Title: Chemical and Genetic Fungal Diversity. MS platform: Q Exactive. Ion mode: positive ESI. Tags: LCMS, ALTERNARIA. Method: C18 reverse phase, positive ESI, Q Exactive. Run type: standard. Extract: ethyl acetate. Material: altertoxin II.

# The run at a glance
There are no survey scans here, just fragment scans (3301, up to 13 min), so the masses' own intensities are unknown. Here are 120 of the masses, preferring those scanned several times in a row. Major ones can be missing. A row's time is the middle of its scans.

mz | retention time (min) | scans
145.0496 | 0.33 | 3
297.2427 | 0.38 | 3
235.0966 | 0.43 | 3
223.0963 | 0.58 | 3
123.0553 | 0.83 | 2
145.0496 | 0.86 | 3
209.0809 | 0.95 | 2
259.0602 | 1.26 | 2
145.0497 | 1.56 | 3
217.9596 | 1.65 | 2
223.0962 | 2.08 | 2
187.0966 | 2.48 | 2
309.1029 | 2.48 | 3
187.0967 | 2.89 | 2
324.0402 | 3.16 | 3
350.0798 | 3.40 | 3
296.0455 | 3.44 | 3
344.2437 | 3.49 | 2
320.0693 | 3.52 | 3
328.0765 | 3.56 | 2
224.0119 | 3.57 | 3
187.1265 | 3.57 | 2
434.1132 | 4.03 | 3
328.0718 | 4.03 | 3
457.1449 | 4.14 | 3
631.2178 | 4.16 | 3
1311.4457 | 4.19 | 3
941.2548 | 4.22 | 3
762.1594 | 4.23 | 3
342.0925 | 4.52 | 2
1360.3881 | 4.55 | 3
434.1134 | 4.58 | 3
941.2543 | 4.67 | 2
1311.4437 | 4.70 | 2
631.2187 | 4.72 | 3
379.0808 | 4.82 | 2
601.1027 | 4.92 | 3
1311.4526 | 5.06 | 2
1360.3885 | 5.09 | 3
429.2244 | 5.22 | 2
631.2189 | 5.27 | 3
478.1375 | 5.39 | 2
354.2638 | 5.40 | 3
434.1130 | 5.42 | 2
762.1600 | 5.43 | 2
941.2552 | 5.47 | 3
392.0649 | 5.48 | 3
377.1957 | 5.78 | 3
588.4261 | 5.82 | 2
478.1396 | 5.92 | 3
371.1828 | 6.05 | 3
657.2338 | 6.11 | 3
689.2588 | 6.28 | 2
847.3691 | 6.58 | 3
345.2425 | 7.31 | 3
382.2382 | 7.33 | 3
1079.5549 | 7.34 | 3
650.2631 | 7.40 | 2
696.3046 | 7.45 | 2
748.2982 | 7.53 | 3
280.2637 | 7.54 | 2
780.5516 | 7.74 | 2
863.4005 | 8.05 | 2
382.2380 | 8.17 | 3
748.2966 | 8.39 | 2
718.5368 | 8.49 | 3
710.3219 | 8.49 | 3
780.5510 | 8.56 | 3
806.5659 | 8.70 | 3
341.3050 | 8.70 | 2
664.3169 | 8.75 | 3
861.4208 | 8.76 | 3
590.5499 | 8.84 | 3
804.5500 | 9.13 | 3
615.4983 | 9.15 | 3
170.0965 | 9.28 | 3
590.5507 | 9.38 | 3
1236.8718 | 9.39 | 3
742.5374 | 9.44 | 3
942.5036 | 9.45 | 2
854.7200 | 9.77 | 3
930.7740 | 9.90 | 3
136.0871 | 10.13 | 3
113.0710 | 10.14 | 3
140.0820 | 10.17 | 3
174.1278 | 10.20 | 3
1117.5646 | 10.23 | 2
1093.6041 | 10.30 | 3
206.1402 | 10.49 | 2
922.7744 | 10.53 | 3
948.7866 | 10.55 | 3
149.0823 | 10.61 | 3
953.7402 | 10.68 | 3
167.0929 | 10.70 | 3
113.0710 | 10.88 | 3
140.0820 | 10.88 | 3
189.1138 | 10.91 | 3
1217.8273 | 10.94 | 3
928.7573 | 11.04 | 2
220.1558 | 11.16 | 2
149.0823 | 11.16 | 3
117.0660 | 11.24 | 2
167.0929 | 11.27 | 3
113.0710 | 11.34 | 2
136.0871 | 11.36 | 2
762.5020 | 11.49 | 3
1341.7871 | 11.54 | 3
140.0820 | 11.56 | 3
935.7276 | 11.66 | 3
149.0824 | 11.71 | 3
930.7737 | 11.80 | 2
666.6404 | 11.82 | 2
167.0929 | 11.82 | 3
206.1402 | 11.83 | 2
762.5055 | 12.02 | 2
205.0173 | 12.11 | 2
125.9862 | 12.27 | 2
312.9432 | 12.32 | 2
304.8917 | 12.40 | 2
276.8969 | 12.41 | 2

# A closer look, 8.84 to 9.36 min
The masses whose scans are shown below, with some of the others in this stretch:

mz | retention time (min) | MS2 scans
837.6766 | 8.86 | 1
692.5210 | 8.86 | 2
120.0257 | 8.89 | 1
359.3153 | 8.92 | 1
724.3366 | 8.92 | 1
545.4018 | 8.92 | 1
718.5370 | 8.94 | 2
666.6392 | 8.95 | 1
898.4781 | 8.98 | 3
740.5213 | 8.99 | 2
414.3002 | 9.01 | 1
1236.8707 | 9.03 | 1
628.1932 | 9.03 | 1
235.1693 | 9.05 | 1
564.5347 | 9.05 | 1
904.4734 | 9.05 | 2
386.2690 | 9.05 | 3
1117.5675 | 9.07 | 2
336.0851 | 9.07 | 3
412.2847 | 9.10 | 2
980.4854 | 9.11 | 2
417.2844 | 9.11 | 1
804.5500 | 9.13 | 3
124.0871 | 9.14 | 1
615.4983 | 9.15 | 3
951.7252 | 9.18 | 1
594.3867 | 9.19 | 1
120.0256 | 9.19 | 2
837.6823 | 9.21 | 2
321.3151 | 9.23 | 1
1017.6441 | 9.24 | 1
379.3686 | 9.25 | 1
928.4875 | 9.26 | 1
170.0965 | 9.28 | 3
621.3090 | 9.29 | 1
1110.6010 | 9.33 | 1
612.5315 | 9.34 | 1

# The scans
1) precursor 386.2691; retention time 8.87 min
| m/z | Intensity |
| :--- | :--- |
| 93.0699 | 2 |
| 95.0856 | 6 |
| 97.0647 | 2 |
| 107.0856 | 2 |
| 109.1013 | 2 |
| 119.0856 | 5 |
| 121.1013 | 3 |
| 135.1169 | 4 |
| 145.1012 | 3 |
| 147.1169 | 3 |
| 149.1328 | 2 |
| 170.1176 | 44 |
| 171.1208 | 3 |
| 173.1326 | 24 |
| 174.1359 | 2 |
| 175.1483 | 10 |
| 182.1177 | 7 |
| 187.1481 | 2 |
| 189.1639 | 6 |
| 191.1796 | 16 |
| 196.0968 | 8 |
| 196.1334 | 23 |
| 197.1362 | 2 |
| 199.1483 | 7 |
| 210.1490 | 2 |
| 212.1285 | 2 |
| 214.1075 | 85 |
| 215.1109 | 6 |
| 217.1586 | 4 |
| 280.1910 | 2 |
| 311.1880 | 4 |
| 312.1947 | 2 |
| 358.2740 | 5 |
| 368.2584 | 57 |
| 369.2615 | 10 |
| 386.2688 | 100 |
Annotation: Likely formula C24H35NO3 ([M+H]+, ion C24H36NO3+).

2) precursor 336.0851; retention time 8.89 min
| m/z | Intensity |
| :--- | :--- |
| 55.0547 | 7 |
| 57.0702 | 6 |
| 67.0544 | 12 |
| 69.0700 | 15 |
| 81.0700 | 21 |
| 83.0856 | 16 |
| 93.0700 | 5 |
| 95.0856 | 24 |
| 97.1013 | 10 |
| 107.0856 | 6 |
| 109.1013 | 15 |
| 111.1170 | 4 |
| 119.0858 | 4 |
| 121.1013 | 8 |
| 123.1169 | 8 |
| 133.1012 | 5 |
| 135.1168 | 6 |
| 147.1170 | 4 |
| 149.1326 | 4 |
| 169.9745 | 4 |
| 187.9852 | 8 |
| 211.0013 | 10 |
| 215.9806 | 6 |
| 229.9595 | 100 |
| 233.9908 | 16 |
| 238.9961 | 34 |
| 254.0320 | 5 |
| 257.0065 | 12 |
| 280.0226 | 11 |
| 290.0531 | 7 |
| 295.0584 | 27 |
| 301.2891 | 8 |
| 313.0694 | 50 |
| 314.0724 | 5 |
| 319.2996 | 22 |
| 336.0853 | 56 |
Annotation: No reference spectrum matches. Formula: undetermined. Mass differences fit C4H8 to 280.0226. Small ions: 109.1013 C8H13+, 95.0856 C7H11+, 83.0856 C6H11+, 81.0700 C6H9+, 69.0700 C5H9+.

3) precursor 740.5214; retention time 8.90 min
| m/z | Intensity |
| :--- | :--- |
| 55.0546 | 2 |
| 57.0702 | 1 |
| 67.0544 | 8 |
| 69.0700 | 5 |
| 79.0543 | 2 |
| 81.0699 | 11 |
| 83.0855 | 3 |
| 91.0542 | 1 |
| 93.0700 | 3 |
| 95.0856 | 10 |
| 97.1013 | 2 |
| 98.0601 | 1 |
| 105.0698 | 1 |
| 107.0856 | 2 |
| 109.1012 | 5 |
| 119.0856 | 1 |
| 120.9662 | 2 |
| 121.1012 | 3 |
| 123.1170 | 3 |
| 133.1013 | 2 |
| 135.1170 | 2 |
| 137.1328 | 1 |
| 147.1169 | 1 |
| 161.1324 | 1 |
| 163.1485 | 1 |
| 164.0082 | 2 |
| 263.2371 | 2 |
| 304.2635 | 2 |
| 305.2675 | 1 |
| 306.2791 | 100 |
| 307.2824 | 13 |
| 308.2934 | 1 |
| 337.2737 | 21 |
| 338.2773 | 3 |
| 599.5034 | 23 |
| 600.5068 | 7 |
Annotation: Likely formula C41H74NO8P ([M+H]+, ion C41H75NO8P+). Class: Glycerophospholipids.

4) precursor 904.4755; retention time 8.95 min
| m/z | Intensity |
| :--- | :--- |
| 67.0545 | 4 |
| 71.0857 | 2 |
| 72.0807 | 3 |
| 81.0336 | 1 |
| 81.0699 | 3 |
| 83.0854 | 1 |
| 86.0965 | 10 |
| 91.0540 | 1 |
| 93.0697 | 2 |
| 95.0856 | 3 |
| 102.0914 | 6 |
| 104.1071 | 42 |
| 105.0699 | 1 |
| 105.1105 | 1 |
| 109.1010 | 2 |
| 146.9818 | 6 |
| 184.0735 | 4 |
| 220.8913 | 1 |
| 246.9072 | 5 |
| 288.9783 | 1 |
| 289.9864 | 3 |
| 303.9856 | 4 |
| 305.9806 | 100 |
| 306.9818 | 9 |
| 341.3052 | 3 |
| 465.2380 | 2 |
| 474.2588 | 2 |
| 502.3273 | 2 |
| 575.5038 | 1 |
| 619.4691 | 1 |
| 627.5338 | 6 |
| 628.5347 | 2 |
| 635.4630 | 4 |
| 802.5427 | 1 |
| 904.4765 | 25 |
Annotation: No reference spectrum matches. Formula: undetermined. Small ions: 104.1071 C5H14NO+, 102.0914 C5H12NO+, 86.0965 C5H12N+.

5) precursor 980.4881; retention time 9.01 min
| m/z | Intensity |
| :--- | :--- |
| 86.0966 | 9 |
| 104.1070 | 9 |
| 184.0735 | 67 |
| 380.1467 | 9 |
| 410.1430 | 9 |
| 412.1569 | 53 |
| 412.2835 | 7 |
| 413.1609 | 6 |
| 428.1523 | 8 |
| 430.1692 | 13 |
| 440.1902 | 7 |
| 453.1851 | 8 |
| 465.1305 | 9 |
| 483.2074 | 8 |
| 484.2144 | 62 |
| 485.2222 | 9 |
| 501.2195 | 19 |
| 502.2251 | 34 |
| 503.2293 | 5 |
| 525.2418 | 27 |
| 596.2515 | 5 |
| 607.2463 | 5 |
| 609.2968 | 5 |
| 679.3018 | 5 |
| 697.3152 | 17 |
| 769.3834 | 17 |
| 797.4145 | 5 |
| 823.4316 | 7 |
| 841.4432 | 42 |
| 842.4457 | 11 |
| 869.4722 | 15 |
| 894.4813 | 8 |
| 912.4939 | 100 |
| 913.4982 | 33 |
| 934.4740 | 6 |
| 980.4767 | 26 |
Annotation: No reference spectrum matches. Formula: undetermined. Small ions: 104.1070 C5H14NO+, 86.0966 C5H12N+.

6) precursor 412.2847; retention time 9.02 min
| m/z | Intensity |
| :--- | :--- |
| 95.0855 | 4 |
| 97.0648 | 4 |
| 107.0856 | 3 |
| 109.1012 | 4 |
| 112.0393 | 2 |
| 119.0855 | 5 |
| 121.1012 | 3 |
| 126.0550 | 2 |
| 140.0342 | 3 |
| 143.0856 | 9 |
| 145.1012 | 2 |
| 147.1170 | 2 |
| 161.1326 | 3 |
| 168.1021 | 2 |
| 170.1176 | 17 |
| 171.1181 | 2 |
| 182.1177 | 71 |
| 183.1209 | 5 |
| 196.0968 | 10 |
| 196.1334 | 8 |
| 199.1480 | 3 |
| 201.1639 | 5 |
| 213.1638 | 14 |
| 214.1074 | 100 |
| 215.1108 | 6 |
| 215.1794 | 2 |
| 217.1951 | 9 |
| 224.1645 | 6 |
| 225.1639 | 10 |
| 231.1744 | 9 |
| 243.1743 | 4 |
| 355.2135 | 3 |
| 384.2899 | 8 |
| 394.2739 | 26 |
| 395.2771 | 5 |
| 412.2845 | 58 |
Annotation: Ion formula C26H38NO3+; adduct and structure open. Class: Prenol lipids.

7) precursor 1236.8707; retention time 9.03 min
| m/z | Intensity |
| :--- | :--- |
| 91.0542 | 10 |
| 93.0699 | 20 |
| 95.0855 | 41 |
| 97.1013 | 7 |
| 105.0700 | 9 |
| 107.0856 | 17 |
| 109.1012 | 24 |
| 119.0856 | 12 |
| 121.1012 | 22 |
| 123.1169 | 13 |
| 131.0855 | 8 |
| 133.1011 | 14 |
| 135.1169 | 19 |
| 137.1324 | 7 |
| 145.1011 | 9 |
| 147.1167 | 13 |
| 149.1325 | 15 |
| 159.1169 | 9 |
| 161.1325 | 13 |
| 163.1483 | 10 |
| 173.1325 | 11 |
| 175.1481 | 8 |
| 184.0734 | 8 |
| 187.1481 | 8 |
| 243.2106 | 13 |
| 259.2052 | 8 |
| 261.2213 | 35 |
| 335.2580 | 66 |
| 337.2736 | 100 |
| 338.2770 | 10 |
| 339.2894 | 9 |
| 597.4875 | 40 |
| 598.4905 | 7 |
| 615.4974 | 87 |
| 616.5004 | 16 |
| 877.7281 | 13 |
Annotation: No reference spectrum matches. Formula: undetermined. Small ions: 135.1169 C10H15+, 121.1012 C9H13+, 109.1012 C8H13+, 95.0855 C7H11+, 93.0699 C7H9+.

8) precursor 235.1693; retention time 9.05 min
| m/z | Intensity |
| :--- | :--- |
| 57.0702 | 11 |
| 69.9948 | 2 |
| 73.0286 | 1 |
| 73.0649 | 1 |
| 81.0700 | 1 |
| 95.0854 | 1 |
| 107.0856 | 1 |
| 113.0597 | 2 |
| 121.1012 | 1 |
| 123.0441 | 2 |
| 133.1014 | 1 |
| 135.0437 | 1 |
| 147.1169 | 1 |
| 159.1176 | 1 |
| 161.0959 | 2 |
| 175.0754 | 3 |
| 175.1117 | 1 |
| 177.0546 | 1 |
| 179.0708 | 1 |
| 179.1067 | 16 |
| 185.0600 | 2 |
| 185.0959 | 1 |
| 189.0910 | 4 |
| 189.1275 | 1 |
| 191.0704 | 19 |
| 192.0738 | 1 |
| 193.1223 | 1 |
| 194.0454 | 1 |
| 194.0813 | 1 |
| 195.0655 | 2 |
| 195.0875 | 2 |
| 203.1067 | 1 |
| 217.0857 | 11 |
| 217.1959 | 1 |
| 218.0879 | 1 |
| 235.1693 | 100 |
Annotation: Likely formula C15H22O2 ([M+H]+, ion C15H23O2+).

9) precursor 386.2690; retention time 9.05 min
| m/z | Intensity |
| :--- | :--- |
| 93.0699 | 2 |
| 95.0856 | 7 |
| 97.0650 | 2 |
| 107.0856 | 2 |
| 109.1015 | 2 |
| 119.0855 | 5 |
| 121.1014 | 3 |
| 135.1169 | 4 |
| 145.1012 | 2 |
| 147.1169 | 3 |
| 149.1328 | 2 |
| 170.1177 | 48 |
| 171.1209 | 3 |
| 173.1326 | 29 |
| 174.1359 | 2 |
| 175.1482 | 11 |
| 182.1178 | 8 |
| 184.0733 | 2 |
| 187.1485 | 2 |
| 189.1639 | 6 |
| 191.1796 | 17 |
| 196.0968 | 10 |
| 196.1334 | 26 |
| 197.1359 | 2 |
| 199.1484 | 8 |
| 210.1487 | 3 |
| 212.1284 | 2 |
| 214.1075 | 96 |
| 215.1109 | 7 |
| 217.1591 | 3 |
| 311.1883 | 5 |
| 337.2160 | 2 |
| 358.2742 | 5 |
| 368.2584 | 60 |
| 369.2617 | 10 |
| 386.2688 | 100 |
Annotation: Likely formula C24H35NO3 ([M+H]+, ion C24H36NO3+).

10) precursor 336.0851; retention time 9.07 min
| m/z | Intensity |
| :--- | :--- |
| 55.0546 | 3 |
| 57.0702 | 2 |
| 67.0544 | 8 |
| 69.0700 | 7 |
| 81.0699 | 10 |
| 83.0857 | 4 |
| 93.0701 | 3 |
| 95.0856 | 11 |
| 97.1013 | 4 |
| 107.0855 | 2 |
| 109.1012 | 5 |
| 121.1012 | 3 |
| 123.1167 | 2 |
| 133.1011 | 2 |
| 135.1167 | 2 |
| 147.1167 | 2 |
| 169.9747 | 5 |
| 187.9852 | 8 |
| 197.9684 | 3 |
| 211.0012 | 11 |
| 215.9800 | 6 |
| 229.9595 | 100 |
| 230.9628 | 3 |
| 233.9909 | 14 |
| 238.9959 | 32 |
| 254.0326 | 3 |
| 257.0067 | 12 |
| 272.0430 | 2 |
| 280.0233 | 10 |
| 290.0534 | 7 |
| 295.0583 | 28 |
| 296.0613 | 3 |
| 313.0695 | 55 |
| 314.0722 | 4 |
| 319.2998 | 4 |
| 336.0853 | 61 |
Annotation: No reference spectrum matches. Formula: undetermined. Small ions: 95.0856 C7H11+, 81.0699 C6H9+, 69.0700 C5H9+, 67.0544 C5H7+.

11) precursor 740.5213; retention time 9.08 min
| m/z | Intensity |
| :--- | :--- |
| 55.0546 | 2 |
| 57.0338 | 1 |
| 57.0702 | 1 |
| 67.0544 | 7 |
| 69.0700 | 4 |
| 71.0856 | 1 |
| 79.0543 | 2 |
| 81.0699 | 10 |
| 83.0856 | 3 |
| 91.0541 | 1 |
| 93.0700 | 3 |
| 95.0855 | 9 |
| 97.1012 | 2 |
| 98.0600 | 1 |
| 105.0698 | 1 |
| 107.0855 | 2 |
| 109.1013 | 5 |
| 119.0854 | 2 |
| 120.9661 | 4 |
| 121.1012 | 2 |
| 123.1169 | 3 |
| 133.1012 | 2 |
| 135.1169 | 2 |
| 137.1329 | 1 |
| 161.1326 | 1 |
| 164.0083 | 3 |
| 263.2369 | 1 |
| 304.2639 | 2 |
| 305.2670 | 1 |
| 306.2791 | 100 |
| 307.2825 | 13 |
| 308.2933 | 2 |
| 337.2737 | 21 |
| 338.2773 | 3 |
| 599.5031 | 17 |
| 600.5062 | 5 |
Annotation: Likely formula C41H74NO8P ([M+H]+, ion C41H75NO8P+). Class: Glycerophospholipids.

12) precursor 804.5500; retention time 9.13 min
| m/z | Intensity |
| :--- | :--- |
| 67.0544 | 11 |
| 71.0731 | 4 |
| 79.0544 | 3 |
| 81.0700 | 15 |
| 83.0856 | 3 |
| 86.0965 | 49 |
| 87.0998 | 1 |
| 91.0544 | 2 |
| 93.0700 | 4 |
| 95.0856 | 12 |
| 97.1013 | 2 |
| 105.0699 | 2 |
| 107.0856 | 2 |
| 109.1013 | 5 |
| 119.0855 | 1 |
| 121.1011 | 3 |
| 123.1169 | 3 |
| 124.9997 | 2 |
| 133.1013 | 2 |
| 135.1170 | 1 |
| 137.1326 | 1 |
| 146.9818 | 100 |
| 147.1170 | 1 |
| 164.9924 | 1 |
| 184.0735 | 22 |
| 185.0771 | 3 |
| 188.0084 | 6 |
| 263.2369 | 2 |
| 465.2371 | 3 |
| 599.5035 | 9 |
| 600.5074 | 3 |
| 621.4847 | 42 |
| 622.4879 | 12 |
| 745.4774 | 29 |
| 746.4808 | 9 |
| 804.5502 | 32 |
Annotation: Tentatively the lipid PC 36:4 (C44H80NO8P, [M+Na]+).

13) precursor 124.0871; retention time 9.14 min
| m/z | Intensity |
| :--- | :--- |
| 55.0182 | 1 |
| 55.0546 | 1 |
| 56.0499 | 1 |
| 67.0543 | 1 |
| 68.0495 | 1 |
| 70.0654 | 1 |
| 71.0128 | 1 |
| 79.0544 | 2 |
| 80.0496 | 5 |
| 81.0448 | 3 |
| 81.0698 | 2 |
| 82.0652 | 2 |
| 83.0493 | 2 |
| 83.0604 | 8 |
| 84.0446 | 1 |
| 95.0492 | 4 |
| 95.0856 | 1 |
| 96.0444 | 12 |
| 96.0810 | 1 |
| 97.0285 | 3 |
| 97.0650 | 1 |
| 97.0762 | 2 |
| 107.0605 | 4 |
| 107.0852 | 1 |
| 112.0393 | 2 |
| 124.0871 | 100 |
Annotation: Ion formula C6H10N3+; adduct and structure open.

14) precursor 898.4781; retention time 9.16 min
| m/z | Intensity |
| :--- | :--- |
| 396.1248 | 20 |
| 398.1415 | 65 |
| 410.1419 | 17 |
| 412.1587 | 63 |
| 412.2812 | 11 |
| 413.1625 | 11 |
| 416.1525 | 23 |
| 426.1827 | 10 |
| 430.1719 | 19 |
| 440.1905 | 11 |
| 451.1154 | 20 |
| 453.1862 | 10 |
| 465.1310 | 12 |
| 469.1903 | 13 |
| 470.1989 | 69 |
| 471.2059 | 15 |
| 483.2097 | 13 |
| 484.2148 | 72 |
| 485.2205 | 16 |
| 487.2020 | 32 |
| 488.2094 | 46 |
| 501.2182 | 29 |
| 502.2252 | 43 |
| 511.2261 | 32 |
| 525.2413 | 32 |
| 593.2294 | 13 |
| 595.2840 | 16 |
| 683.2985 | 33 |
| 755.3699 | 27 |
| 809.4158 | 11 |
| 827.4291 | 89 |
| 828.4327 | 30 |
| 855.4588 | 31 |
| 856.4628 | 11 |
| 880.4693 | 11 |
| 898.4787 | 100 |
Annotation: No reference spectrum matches. Formula: undetermined. Mass differences fit H2O to 880.4693.

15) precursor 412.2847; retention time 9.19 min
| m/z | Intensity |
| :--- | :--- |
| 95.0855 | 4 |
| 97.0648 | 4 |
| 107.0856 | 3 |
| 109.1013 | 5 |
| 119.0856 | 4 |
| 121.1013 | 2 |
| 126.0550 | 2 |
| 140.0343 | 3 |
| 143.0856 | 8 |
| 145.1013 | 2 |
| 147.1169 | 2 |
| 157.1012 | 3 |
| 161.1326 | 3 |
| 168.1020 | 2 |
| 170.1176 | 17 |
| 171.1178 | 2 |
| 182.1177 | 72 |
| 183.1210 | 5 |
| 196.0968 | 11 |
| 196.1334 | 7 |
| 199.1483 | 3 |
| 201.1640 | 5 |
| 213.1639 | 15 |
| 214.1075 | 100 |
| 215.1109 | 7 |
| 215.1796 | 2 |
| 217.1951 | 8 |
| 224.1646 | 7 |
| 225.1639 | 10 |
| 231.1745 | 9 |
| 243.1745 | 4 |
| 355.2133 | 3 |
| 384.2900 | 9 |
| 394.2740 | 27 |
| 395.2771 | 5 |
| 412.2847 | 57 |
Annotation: Ion formula C26H38NO3+; adduct and structure open. Class: Prenol lipids.

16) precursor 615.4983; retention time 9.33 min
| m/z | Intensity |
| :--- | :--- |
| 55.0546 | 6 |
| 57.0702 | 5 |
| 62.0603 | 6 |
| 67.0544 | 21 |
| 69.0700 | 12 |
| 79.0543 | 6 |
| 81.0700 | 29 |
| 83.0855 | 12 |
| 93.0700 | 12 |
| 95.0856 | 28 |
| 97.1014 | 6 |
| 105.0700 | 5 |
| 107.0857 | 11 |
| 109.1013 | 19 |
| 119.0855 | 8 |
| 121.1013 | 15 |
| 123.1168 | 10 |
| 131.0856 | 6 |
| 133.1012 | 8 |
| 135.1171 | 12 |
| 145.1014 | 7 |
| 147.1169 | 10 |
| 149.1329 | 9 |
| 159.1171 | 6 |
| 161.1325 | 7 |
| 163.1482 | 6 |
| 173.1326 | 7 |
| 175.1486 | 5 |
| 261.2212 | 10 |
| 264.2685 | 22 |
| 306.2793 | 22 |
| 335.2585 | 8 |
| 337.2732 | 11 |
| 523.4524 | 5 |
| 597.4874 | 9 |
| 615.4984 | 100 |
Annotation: Best ion formula, uncertain: C39H67O5+.

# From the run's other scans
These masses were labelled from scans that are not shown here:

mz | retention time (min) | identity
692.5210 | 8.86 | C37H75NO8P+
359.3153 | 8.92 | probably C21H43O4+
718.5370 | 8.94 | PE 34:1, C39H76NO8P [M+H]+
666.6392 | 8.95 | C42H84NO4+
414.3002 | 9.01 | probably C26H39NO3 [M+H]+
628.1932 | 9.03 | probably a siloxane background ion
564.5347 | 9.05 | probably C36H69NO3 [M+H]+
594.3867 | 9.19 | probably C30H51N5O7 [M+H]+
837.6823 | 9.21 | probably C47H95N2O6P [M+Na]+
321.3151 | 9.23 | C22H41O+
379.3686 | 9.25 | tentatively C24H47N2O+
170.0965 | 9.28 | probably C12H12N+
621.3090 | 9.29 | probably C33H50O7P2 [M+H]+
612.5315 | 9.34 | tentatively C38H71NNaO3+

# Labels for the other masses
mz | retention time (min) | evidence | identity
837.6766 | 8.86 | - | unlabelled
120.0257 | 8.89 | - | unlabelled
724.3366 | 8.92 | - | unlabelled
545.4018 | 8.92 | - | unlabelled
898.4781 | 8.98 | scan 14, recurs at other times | unlabelled (perhaps background, or a peak's tail)
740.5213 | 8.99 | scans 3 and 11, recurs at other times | probably C41H74NO8P [M+H]+ (perhaps background, or a peak's tail)
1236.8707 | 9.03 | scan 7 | unlabelled
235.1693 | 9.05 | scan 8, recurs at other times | probably C15H22O2 [M+H]+ (perhaps background, or a peak's tail)
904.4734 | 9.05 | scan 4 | unlabelled
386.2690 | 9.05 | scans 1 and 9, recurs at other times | probably C24H35NO3 [M+H]+ (perhaps background, or a peak's tail)
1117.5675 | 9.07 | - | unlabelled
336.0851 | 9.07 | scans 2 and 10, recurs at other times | unlabelled (perhaps background, or a peak's tail)
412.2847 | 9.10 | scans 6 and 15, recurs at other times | C26H38NO3+ (perhaps background, or a peak's tail)
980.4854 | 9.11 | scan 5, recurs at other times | unlabelled (perhaps background, or a peak's tail)
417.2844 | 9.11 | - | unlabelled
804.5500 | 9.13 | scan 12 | tentatively PC 36:4, C44H80NO8P [M+Na]+
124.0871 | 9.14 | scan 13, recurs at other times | probably C6H10N3+ (perhaps background, or a peak's tail)
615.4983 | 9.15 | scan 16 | tentatively C39H67O5+
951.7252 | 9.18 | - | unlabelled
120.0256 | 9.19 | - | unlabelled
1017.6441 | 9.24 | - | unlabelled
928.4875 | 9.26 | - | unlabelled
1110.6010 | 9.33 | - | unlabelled